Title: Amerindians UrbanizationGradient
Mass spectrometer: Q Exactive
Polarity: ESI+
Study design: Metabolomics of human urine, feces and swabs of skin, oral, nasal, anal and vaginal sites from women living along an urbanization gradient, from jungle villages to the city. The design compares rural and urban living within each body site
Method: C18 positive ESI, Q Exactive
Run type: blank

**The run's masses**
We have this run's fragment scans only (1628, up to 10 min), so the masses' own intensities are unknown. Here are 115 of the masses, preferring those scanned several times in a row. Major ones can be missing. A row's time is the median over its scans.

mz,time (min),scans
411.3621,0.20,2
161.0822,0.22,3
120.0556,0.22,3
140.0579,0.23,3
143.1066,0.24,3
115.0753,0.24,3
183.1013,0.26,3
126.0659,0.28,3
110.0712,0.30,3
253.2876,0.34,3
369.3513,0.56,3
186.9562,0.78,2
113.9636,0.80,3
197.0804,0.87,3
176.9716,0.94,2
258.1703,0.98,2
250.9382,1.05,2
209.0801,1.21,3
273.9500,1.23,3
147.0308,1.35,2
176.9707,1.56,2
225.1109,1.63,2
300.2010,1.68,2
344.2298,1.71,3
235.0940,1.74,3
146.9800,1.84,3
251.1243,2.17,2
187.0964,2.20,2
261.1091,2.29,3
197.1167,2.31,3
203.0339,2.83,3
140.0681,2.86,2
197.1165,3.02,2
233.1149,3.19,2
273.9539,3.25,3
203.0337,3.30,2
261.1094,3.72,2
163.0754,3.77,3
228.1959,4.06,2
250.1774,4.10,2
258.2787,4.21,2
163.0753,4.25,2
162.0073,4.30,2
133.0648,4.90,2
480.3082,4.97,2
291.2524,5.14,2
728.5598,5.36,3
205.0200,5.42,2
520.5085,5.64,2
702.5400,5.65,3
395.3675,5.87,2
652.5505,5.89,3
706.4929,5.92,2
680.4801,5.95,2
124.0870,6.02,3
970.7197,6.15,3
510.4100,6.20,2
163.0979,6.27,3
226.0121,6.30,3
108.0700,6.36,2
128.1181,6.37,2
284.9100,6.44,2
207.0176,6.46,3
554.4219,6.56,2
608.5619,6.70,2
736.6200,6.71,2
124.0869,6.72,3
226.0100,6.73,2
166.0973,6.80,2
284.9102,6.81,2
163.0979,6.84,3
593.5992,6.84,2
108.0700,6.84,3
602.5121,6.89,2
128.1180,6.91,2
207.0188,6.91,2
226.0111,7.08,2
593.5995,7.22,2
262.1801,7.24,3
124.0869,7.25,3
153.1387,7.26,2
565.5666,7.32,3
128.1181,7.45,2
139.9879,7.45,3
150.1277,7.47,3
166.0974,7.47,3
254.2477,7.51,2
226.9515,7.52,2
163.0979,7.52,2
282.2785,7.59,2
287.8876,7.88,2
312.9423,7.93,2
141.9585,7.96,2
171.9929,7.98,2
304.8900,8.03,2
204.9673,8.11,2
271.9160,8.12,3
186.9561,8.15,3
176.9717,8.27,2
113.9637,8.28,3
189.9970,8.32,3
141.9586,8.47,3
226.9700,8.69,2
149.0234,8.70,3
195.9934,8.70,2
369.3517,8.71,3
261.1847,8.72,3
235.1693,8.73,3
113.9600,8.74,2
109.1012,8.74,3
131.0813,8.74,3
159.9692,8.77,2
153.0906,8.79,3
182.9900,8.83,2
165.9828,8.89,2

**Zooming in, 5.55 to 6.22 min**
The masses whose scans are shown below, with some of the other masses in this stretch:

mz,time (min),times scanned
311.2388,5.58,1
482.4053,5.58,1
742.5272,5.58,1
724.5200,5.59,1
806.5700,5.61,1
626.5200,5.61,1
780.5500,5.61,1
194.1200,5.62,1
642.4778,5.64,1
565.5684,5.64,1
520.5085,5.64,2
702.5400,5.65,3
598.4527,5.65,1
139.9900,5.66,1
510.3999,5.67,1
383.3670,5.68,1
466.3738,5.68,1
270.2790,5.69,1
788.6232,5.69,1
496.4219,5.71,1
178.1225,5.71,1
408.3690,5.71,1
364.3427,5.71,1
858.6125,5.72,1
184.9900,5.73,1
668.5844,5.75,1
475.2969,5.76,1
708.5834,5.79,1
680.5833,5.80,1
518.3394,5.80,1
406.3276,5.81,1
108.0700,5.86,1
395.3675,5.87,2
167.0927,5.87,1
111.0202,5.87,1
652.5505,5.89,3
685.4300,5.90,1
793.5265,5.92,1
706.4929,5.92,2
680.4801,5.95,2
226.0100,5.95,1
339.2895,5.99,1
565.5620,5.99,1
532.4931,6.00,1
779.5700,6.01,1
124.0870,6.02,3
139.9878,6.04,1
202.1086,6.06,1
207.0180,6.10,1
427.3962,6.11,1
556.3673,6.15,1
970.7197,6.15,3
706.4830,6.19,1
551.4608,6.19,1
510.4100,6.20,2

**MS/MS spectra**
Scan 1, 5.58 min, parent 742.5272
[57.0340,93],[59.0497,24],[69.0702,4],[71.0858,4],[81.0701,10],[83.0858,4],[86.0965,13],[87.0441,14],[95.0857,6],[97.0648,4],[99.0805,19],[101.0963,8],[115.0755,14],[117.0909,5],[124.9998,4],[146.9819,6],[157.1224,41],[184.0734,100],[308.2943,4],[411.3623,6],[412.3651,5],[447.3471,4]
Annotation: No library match. Candidate ion formulas, none certain: C44H72NO8+ 0.28. Fragments with one fitting formula: 157.1224 C9H17O2+, 115.0755 C6H11O2+, 101.0963 C6H13O+, 99.0805 C6H11O+, 95.0857 C7H11+, 87.0441 C4H7O2+, 86.0965 C5H12N+, 81.0701 C6H9+, 59.0497 C3H7O+, 57.0340 C3H5O+.

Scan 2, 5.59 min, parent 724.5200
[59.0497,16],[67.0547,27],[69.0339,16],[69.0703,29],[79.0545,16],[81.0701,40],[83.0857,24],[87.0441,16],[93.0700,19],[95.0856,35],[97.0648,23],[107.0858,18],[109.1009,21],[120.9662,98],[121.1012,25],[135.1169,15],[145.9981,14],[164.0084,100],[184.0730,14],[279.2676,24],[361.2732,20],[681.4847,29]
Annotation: Tentatively the lipid PE O-34:2 (C39H76NO7P, [M+Na]+).
Assigned peaks: 59.0497 C3H7O+ | 67.0547 C5H7+ | 69.0339 C4H5O+ | 69.0703 C5H9+ | 79.0545 C6H7+ | 81.0701 C6H9+ | 83.0857 C6H11+ | 87.0441 C4H7O2+ | 93.0700 C7H9+ | 95.0856 C7H11+ | 97.0648 C6H9O+ | 107.0858 C8H11+ | 109.1009 C8H13+ | 121.1012 C9H13+ | 135.1169 C10H15+ | 145.9981 C2H6NNaO3P+ | 164.0084 C2H8NNaO4P+ | 279.2676 C19H35O+ | 681.4847 C37H71NaO7P+ (C2H5N lost)

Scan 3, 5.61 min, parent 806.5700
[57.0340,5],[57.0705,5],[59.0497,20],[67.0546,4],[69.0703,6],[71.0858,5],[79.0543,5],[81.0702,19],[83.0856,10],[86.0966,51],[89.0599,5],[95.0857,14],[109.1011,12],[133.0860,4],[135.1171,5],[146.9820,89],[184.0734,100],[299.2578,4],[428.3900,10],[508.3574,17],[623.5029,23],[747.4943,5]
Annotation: Best ion formula, uncertain: C44H82NNaO8P+. Class: Glycerophospholipids.
Assigned peaks: 57.0340 C3H5O+ | 57.0705 C4H9+ | 59.0497 C3H7O+ | 69.0703 C5H9+ | 71.0858 C5H11+ | 79.0543 C6H7+ | 81.0702 C6H9+ | 83.0856 C6H11+ | 86.0966 C5H12N+ | 95.0857 C7H11+ | 109.1011 C8H13+ | 135.1171 C10H15+ | 146.9820 C2H5NaO4P+ | 299.2578 C18H35O3+ | 428.3900 C29H50NO+ | 508.3574 C29H51NO4P+ | 747.4943 C41H73NaO8P+ (C3H9N lost)

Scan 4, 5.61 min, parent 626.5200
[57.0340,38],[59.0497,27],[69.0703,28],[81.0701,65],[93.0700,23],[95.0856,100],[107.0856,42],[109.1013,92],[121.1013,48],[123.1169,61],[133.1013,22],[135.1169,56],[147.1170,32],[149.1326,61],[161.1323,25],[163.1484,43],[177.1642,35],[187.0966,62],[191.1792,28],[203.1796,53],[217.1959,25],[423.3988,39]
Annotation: Best ion formula, uncertain: C33H72NO9+. This spectrum alone may not be enough to confirm it.
Assigned peaks: 57.0340 C3H5O+ | 59.0497 C3H7O+ | 69.0703 C5H9+ | 81.0701 C6H9+ | 93.0700 C7H9+ | 95.0856 C7H11+ | 107.0856 C8H11+ | 109.1013 C8H13+ | 121.1013 C9H13+ | 123.1169 C9H15+ | 133.1013 C10H13+ | 135.1169 C10H15+ | 147.1170 C11H15+ | 149.1326 C11H17+ | 161.1323 C12H17+ | 163.1484 C12H19+ | 177.1642 C13H21+ | 187.0966 C9H15O4+ | 191.1792 C14H23+ | 203.1796 C15H23+ | 217.1959 C16H25+

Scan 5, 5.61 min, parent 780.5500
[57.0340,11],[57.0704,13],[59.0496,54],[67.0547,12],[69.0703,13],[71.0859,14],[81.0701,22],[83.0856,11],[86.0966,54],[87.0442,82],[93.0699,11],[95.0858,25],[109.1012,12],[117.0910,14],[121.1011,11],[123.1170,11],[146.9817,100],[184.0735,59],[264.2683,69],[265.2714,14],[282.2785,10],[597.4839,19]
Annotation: Ion C42H80NNaO8P+, likely [M+Na]+ of C42H80NO8P; structure open. Class: Glycerophospholipids. This scan alone may not settle the call.
Assigned peaks: 57.0340 C3H5O+ | 57.0704 C4H9+ | 59.0496 C3H7O+ | 67.0547 C5H7+ | 69.0703 C5H9+ | 71.0859 C5H11+ | 81.0701 C6H9+ | 83.0856 C6H11+ | 86.0966 C5H12N+ | 87.0442 C4H7O2+ | 93.0699 C7H9+ | 95.0858 C7H11+ | 109.1012 C8H13+ | 117.0910 C6H13O2+ | 121.1011 C9H13+ | 123.1170 C9H15+ | 146.9817 C2H5NaO4P+ | 264.2683 C18H34N+ | 282.2785 C18H36NO+

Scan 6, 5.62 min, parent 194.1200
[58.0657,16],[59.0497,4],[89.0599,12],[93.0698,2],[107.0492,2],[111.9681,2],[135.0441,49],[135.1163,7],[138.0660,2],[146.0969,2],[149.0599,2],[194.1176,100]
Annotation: Ion C11H16NO2+, likely [M+H]+ of C11H15NO2; structure open.
Assigned peaks: 58.0657 C3H8N+ | 59.0497 C3H7O+ | 135.0441 C8H7O2+ (C3H9N lost) | 135.1163 C10H15+ (CHNO2 lost) | 146.0969 C10H12N+ (CH4O2 lost) | 194.1176 C11H16NO2+ (precursor)
Ranked candidates for C11H15NO2 [M+H]+: Butyl 4-aminobenzoate, CCCCOC(=O)c1ccc(N)cc1 (0.20) | pentyl pyridine-4-carboxylate, CCCCCOC(=O)c1ccncc1 (0.04) | something else (0.76)

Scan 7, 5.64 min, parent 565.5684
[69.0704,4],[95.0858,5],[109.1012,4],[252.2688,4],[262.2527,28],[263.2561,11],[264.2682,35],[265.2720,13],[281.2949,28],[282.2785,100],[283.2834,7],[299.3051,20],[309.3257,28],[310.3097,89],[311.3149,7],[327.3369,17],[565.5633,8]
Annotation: Likely N-[2-(hexadecanoylamino)ethyl]octadecanamide, CCCCCCCCCCCCCCCCCC(=O)NCCNC(=O)CCCCCCCCCCCCCCC or a close isomer (C36H72N2O2, [M+H]+).
Assigned peaks: 69.0704 C5H9+ | 95.0858 C7H11+ | 262.2527 C18H32N+ | 264.2682 C18H34N+ | 281.2949 C18H37N2+ | 282.2785 C18H36NO+ | 299.3051 C18H39N2O+ | 309.3257 C20H41N2+ | 310.3097 C20H40NO+ | 327.3369 C20H43N2O+ | 565.5633 C36H73N2O2+ (precursor)

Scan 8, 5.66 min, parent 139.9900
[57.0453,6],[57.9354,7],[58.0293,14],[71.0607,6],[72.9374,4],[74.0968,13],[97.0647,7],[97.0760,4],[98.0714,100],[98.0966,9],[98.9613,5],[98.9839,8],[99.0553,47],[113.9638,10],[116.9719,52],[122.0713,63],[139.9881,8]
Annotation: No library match. Formula: undetermined.

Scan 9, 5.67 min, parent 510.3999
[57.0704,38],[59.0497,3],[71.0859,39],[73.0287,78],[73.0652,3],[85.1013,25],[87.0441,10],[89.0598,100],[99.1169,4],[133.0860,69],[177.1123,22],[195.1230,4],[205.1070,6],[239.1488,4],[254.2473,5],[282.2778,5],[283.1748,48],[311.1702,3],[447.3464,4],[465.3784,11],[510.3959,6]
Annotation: Ion C26H56NO8+, likely [M+NH4]+ of C26H52O8; structure open.
Assigned peaks: 57.0704 C4H9+ | 71.0859 C5H11+ | 73.0287 C3H5O2+ | 85.1013 C6H13+ | 87.0441 C4H7O2+ | 89.0598 C4H9O2+ | 99.1169 C7H15+ | 133.0860 C6H13O3+ | 177.1123 C8H17O4+ | 195.1230 C8H19O5+ | 205.1070 C9H17O5+ | 239.1488 C10H23O6+ | 254.2473 C16H32NO+ | 283.1748 C12H27O7+ | 465.3784 C25H53O7+ (CH3NO lost) | 510.3959 C26H56NO8+ (precursor)

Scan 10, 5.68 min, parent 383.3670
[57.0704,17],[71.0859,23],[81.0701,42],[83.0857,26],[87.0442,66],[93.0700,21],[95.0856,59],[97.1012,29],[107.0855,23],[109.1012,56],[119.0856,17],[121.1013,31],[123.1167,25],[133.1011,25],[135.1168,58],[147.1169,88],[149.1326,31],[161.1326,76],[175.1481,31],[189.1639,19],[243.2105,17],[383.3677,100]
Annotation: Composition C28H47+; not identified further. Class: Steroids and steroid derivatives.
Assigned peaks: 57.0704 C4H9+ | 71.0859 C5H11+ | 81.0701 C6H9+ | 83.0857 C6H11+ | 93.0700 C7H9+ | 95.0856 C7H11+ | 97.1012 C7H13+ | 107.0855 C8H11+ | 109.1012 C8H13+ | 119.0856 C9H11+ | 121.1013 C9H13+ | 123.1167 C9H15+ | 133.1011 C10H13+ | 135.1168 C10H15+ | 147.1169 C11H15+ | 149.1326 C11H17+ | 161.1326 C12H17+ | 175.1481 C13H19+ | 189.1639 C14H21+ | 243.2105 C18H27+ | 383.3677 C28H47+ (precursor)
Ranked candidates: Campesterol, CC(C)C(C)CCC(C)C1CCC2C3CC=C4CC(O)CCC4(C)C3CCC12C as [M+H-H2O]+ (0.26) | 6alpha-hydroxycampestanol, CC(C)C(C)CCC(C)C1CCC2C3CC(O)C4CC(O)CCC4(C)C3CCC12C as [M+H-2H2O]+ (0.04) | something else (0.70)

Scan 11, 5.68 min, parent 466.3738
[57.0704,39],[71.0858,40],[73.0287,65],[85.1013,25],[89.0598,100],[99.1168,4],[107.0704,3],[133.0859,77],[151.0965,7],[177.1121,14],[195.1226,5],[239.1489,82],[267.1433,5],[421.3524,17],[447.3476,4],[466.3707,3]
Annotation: Ion C24H52NO7+, likely [M+NH4]+ of C24H48O7; structure open. Class: Carboxylic acids and derivatives.
Assigned peaks: 57.0704 C4H9+ | 71.0858 C5H11+ | 73.0287 C3H5O2+ | 85.1013 C6H13+ | 151.0965 C6H15O4+ | 195.1226 C8H19O5+ | 239.1489 C10H23O6+ | 267.1433 C11H23O7+ | 421.3524 C23H49O6+ (CH3NO lost) | 466.3707 C24H52NO7+ (precursor)
Ranked candidates for C24H48O7 [M+NH4]+: CCCCCCCCCCCCCC(=O)OCCOCCOCCOCCOCCO (0.07) | CCCCCCCCCCCCCOCCOCCOCCOCCOCCOC=O (in silico) (0.07) | CCCCCCCCCCCCOCCOCCOCCOCCOCCOC(C)=O (0.04) | something else (0.82)

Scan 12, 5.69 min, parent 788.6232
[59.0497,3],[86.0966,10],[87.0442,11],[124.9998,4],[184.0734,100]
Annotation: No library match. Formula: undetermined. Fragments with one fitting formula: 87.0442 C4H7O2+, 86.0966 C5H12N+.

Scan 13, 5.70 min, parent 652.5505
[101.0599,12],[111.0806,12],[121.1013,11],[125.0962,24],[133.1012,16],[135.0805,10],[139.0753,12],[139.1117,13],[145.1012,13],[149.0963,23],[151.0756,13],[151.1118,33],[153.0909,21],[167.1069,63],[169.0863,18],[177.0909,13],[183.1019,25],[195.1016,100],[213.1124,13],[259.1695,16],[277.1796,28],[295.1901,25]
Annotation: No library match. Candidate ion formulas, none certain: C39H74NO6+ 0.87. The first would be C39H70O6 as [M+NH4]+. Under C39H74NO6+: assigned ions: 295.1901 C17H27O4+, 277.1796 C17H25O3+, 259.1695 C17H23O2+, 213.1124 C11H17O4+, 195.1016 C11H15O3+, 183.1019 C10H15O3+, 177.0909 C11H13O2+, 169.0863 C9H13O3+, 167.1069 C10H15O2+, 153.0909 C9H13O2+, 151.1118 C10H15O+, 151.0756 C9H11O2+, 149.0963 C10H13O+, 145.1012 C11H13+, 139.1117 C9H15O+, 139.0753 C8H11O2+, 135.0805 C9H11O+, 133.1012 C10H13+, 125.0962 C8H13O+, 121.1013 C9H13+, 111.0806 C7H11O+, 101.0599 C5H9O2+.

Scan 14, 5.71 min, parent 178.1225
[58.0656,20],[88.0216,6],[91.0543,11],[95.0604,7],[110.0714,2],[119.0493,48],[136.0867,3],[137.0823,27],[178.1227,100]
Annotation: Ion C11H16NO+, likely [M]+ of C11H16NO; structure open.
Assigned peaks: 58.0656 C3H8N+ | 91.0543 C7H7+ (C4H9NO lost) | 119.0493 C8H7O+ (C3H9N lost) | 178.1227 C11H16NO+ (precursor)
Ranked candidates for C11H16NO [M]+: (2-formylphenyl)methyl-trimethylazanium, C[N+](C)(C)Cc1ccccc1C=O (0.18) | trimethyl(phenacyl)azanium, C[N+](C)(C)CC(=O)c1ccccc1 (0.18) | (3-formylphenyl)methyl-trimethylazanium, C[N+](C)(C)Cc1cccc(C=O)c1 (0.16) | (4-formylphenyl)methyl-trimethylazanium, C[N+](C)(C)Cc1ccc(C=O)cc1 (0.05) | something else (0.43)

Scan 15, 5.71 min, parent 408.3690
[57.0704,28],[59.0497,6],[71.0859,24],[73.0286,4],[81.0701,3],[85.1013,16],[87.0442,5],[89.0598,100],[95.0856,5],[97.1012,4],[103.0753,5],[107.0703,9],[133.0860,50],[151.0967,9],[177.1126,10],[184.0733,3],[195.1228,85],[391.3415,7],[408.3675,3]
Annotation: Tentatively 2-[2-[2-(2-tetradecoxyethoxy)ethoxy]ethoxy]ethanol, CCCCCCCCCCCCCCOCCOCCOCCOCCO or a related isomer (C22H46O5, [M+NH4]+). Class: Organooxygen compounds.
Assigned peaks: 57.0704 C4H9+ | 59.0497 C3H7O+ | 71.0859 C5H11+ | 85.1013 C6H13+ | 87.0442 C4H7O2+ | 95.0856 C7H11+ | 97.1012 C7H13+ | 103.0753 C5H11O2+ | 107.0703 C4H11O3+ | 151.0967 C6H15O4+ | 195.1228 C8H19O5+ | 391.3415 C22H47O5+ (NH3 lost) | 408.3675 C22H50NO5+ (precursor)

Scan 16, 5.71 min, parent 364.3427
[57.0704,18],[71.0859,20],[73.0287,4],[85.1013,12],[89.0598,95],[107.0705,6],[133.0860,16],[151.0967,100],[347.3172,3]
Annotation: Tentatively 2-[2-(2-tetradecoxyethoxy)ethoxy]ethanol, CCCCCCCCCCCCCCOCCOCCOCCO or a related isomer (C20H42O4, [M+NH4]+). Class: Organooxygen compounds.
Assigned peaks: 57.0704 C4H9+ | 71.0859 C5H11+ | 73.0287 C3H5O2+ | 85.1013 C6H13+ | 107.0705 C4H11O3+ | 151.0967 C6H15O4+

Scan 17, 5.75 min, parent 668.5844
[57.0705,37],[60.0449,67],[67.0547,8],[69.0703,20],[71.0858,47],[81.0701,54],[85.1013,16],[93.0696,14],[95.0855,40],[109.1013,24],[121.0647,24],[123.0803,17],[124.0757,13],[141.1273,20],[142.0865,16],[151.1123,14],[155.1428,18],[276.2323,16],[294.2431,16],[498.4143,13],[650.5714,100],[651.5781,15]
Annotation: Ion C40H78NO6+; neutral C40H77NO6, RDBE 3; structure open.
Assigned peaks: 57.0705 C4H9+ | 60.0449 C2H6NO+ | 67.0547 C5H7+ | 69.0703 C5H9+ | 71.0858 C5H11+ | 81.0701 C6H9+ | 85.1013 C6H13+ | 93.0696 C7H9+ | 95.0855 C7H11+ | 109.1013 C8H13+ | 121.0647 C8H9O+ | 123.0803 C8H11O+ | 124.0757 C7H10NO+ | 141.1273 C9H17O+ | 142.0865 C7H12NO2+ | 151.1123 C10H15O+ | 155.1428 C10H19O+ | 276.2323 C18H30NO+ | 294.2431 C18H32NO2+ | 498.4143 C29H56NO5+ | 650.5714 C40H76NO5+ (H2O lost)

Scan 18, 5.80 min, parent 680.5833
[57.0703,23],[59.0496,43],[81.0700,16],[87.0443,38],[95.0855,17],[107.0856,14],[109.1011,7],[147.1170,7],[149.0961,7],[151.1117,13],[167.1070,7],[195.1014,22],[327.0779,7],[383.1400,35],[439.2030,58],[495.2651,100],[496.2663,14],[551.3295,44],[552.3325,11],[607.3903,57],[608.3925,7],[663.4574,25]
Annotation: Best ion formula, uncertain: C41H78NO6+. Some main peaks are unassigned, so the spectrum may be mixed.

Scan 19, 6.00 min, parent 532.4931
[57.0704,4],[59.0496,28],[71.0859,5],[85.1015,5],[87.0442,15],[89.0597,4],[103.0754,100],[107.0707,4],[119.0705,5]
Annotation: C31H66NO5+ fits the precursor's mass; [M+NH4]+ of C31H62O5. Structure not assigned.
Assigned peaks: 57.0704 C4H9+ | 59.0496 C3H7O+ | 71.0859 C5H11+ | 85.1015 C6H13+ | 87.0442 C4H7O2+ | 103.0754 C5H11O2+ | 119.0705 C5H11O3+

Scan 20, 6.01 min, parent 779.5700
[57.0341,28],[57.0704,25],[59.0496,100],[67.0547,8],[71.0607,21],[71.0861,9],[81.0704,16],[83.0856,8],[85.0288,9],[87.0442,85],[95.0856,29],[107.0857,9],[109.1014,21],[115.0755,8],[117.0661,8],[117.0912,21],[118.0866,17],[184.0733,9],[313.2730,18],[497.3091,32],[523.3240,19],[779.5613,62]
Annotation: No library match. Formula: undetermined. Fragments with one fitting formula: 118.0866 C5H12NO2+, 117.0912 C6H13O2+, 117.0661 C4H9N2O2+, 115.0755 C6H11O2+, 109.1014 C8H13+, 107.0857 C8H11+, 95.0856 C7H11+, 87.0442 C4H7O2+, 85.0288 C4H5O2+, 83.0856 C6H11+, 81.0704 C6H9+, 71.0861 C5H11+, 71.0607 C3H7N2+, 67.0547 C5H7+, 59.0496 C3H7O+, 57.0704 C4H9+, 57.0341 C3H5O+.

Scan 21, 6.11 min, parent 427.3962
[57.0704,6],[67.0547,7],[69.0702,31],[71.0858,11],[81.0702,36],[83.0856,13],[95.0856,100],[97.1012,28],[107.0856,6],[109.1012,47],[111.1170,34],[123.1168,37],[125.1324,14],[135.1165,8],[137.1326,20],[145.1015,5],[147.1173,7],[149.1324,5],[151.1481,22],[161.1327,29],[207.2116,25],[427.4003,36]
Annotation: Ion C30H51O+, likely [M+H]+ of C30H50O; structure open. Class: Prenol lipids.
Assigned peaks: 57.0704 C4H9+ | 67.0547 C5H7+ | 69.0702 C5H9+ | 71.0858 C5H11+ | 81.0702 C6H9+ | 83.0856 C6H11+ | 95.0856 C7H11+ | 97.1012 C7H13+ | 107.0856 C8H11+ | 109.1012 C8H13+ | 111.1170 C8H15+ | 123.1168 C9H15+ | 125.1324 C9H17+ | 135.1165 C10H15+ | 137.1326 C10H17+ | 145.1015 C11H13+ | 147.1173 C11H15+ | 149.1324 C11H17+ | 151.1481 C11H19+ | 161.1327 C12H17+ | 207.2116 C15H27+
Ranked candidates for C30H50O [M+H]+: Friedelin, CC1C(=O)CCC2C1(C)CCC1C2(C)CCC2(C)C3CC(C)(C)CCC3(C)CCC12C (0.28) | Germanicol, CC1(C)C=C2C3CCC4C5(C)CCC(O)C(C)(C)C5CCC4(C)C3(C)CCC2(C)CC1 (0.08) | CC1C(=O)CCC2C1(C)CCC1(C)C3(C)CCC4(C)CCC(C)(C)CC4C3CCC21C (0.05) | CC1CC(C)(C)CC2C1CCC1(C)C3CCC4(C)C(C)C(=O)CCC4C3(C)CCC21C (0.03) | something else (0.56)

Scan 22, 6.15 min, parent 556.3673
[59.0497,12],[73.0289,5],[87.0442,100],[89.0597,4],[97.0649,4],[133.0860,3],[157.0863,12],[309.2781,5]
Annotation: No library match. Candidate ion formulas, none certain: C30H54NO6S+ 0.66. The first would be C30H53NO6S as [M+H]+. Under C30H54NO6S+: fragments: 309.2781 C20H37O2+, 157.0863 C8H13O3+, 97.0649 C6H9O+, 87.0442 C4H7O2+, 73.0289 C3H5O2+, 59.0497 C3H7O+.

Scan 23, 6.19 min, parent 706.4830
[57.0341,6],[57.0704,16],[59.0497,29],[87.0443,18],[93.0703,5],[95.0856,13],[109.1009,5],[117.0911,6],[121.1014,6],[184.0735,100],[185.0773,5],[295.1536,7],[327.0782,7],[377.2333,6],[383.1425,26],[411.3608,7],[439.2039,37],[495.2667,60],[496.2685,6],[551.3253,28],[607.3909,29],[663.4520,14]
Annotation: ether phosphatidylcholine; PC O-32:7; C40H68NO7P; [M+H]+. Sum composition; the individual chains are not resolved.
Assigned peaks: 57.0341 C3H5O+ | 57.0704 C4H9+ | 59.0497 C3H7O+ | 87.0443 C4H7O2+ | 93.0703 C7H9+ | 95.0856 C7H11+ | 109.1009 C8H13+ | 117.0911 C6H13O2+ | 121.1014 C9H13+ | 184.0735 C5H15NO4P+ | 327.0782 C18H16O4P+ | 411.3608 C29H47O+ | 607.3909 C38H56O4P+

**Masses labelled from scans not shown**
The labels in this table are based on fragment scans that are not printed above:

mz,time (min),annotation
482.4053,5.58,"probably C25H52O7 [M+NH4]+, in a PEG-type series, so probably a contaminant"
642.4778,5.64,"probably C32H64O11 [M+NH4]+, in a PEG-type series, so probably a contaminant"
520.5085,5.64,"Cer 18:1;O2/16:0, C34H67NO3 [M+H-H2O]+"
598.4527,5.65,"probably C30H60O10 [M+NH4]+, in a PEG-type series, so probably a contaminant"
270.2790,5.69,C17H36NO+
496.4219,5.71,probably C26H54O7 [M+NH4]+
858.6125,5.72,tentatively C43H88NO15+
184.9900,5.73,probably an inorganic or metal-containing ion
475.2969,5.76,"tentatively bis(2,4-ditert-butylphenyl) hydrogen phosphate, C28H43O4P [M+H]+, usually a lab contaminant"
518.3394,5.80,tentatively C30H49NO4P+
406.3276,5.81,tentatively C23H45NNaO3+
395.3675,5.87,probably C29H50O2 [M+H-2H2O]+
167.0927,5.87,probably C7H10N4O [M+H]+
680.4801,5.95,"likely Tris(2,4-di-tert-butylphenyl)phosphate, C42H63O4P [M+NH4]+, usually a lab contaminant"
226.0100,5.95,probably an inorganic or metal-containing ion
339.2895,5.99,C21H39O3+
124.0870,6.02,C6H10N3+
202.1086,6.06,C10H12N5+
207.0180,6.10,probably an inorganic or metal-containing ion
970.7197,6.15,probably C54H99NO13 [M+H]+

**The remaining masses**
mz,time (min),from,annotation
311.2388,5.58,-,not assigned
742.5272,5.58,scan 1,not assigned
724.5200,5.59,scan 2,"tentatively PE O-34:2, C39H76NO7P [M+Na]+"
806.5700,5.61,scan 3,tentatively C44H82NNaO8P+
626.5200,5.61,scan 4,tentatively C33H72NO9+
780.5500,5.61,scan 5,probably C42H80NO8P [M+Na]+
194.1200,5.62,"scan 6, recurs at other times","probably C11H15NO2 [M+H]+ (perhaps background, or a peak's tail)"
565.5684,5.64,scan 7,"likely N-[2-(hexadecanoylamino)ethyl]octadecanamide or an isomer, C36H72N2O2 [M+H]+, usually a lab contaminant"
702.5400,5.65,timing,probably [M+H]+ of the molecule that gives 724.5200 (tentatively PE O-34:2)
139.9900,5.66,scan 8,not assigned
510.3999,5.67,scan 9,"probably C26H52O8 [M+NH4]+, in a PEG-type series, so probably a contaminant"
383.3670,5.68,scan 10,C28H47+
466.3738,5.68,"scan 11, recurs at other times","probably C24H48O7 [M+NH4]+ (perhaps background, or a peak's tail)"
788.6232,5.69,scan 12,not assigned
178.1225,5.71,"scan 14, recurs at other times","probably C11H16NO [M]+ (perhaps background, or a peak's tail)"
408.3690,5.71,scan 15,"tentatively 2-[2-[2-(2-tetradecoxyethoxy)ethoxy]ethoxy]ethanol or an isomer, C22H46O5 [M+NH4]+, usually a lab contaminant"
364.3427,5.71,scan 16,"tentatively 2-[2-(2-tetradecoxyethoxy)ethoxy]ethanol or an isomer, C20H42O4 [M+NH4]+, usually a lab contaminant"
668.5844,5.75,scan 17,C40H78NO6+
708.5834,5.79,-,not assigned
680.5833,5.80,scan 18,tentatively C41H78NO6+ (the spectrum may be mixed)
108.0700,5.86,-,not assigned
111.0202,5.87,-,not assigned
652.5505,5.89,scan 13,not assigned
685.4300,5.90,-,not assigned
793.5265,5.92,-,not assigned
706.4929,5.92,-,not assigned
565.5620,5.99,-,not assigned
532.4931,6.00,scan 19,probably C31H62O5 [M+NH4]+
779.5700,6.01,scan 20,not assigned
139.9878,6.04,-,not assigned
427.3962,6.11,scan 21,probably C30H50O [M+H]+
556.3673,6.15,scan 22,not assigned
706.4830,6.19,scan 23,"PC O-32:7, C40H68NO7P [M+H]+"
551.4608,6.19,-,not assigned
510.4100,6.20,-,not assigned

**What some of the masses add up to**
- At 5.59 min, 2 masses probably come from one molecule, tentatively PE O-34:2 (C39H76NO7P): 724.5200 [M+Na]+ and 702.5400 [M+H]+.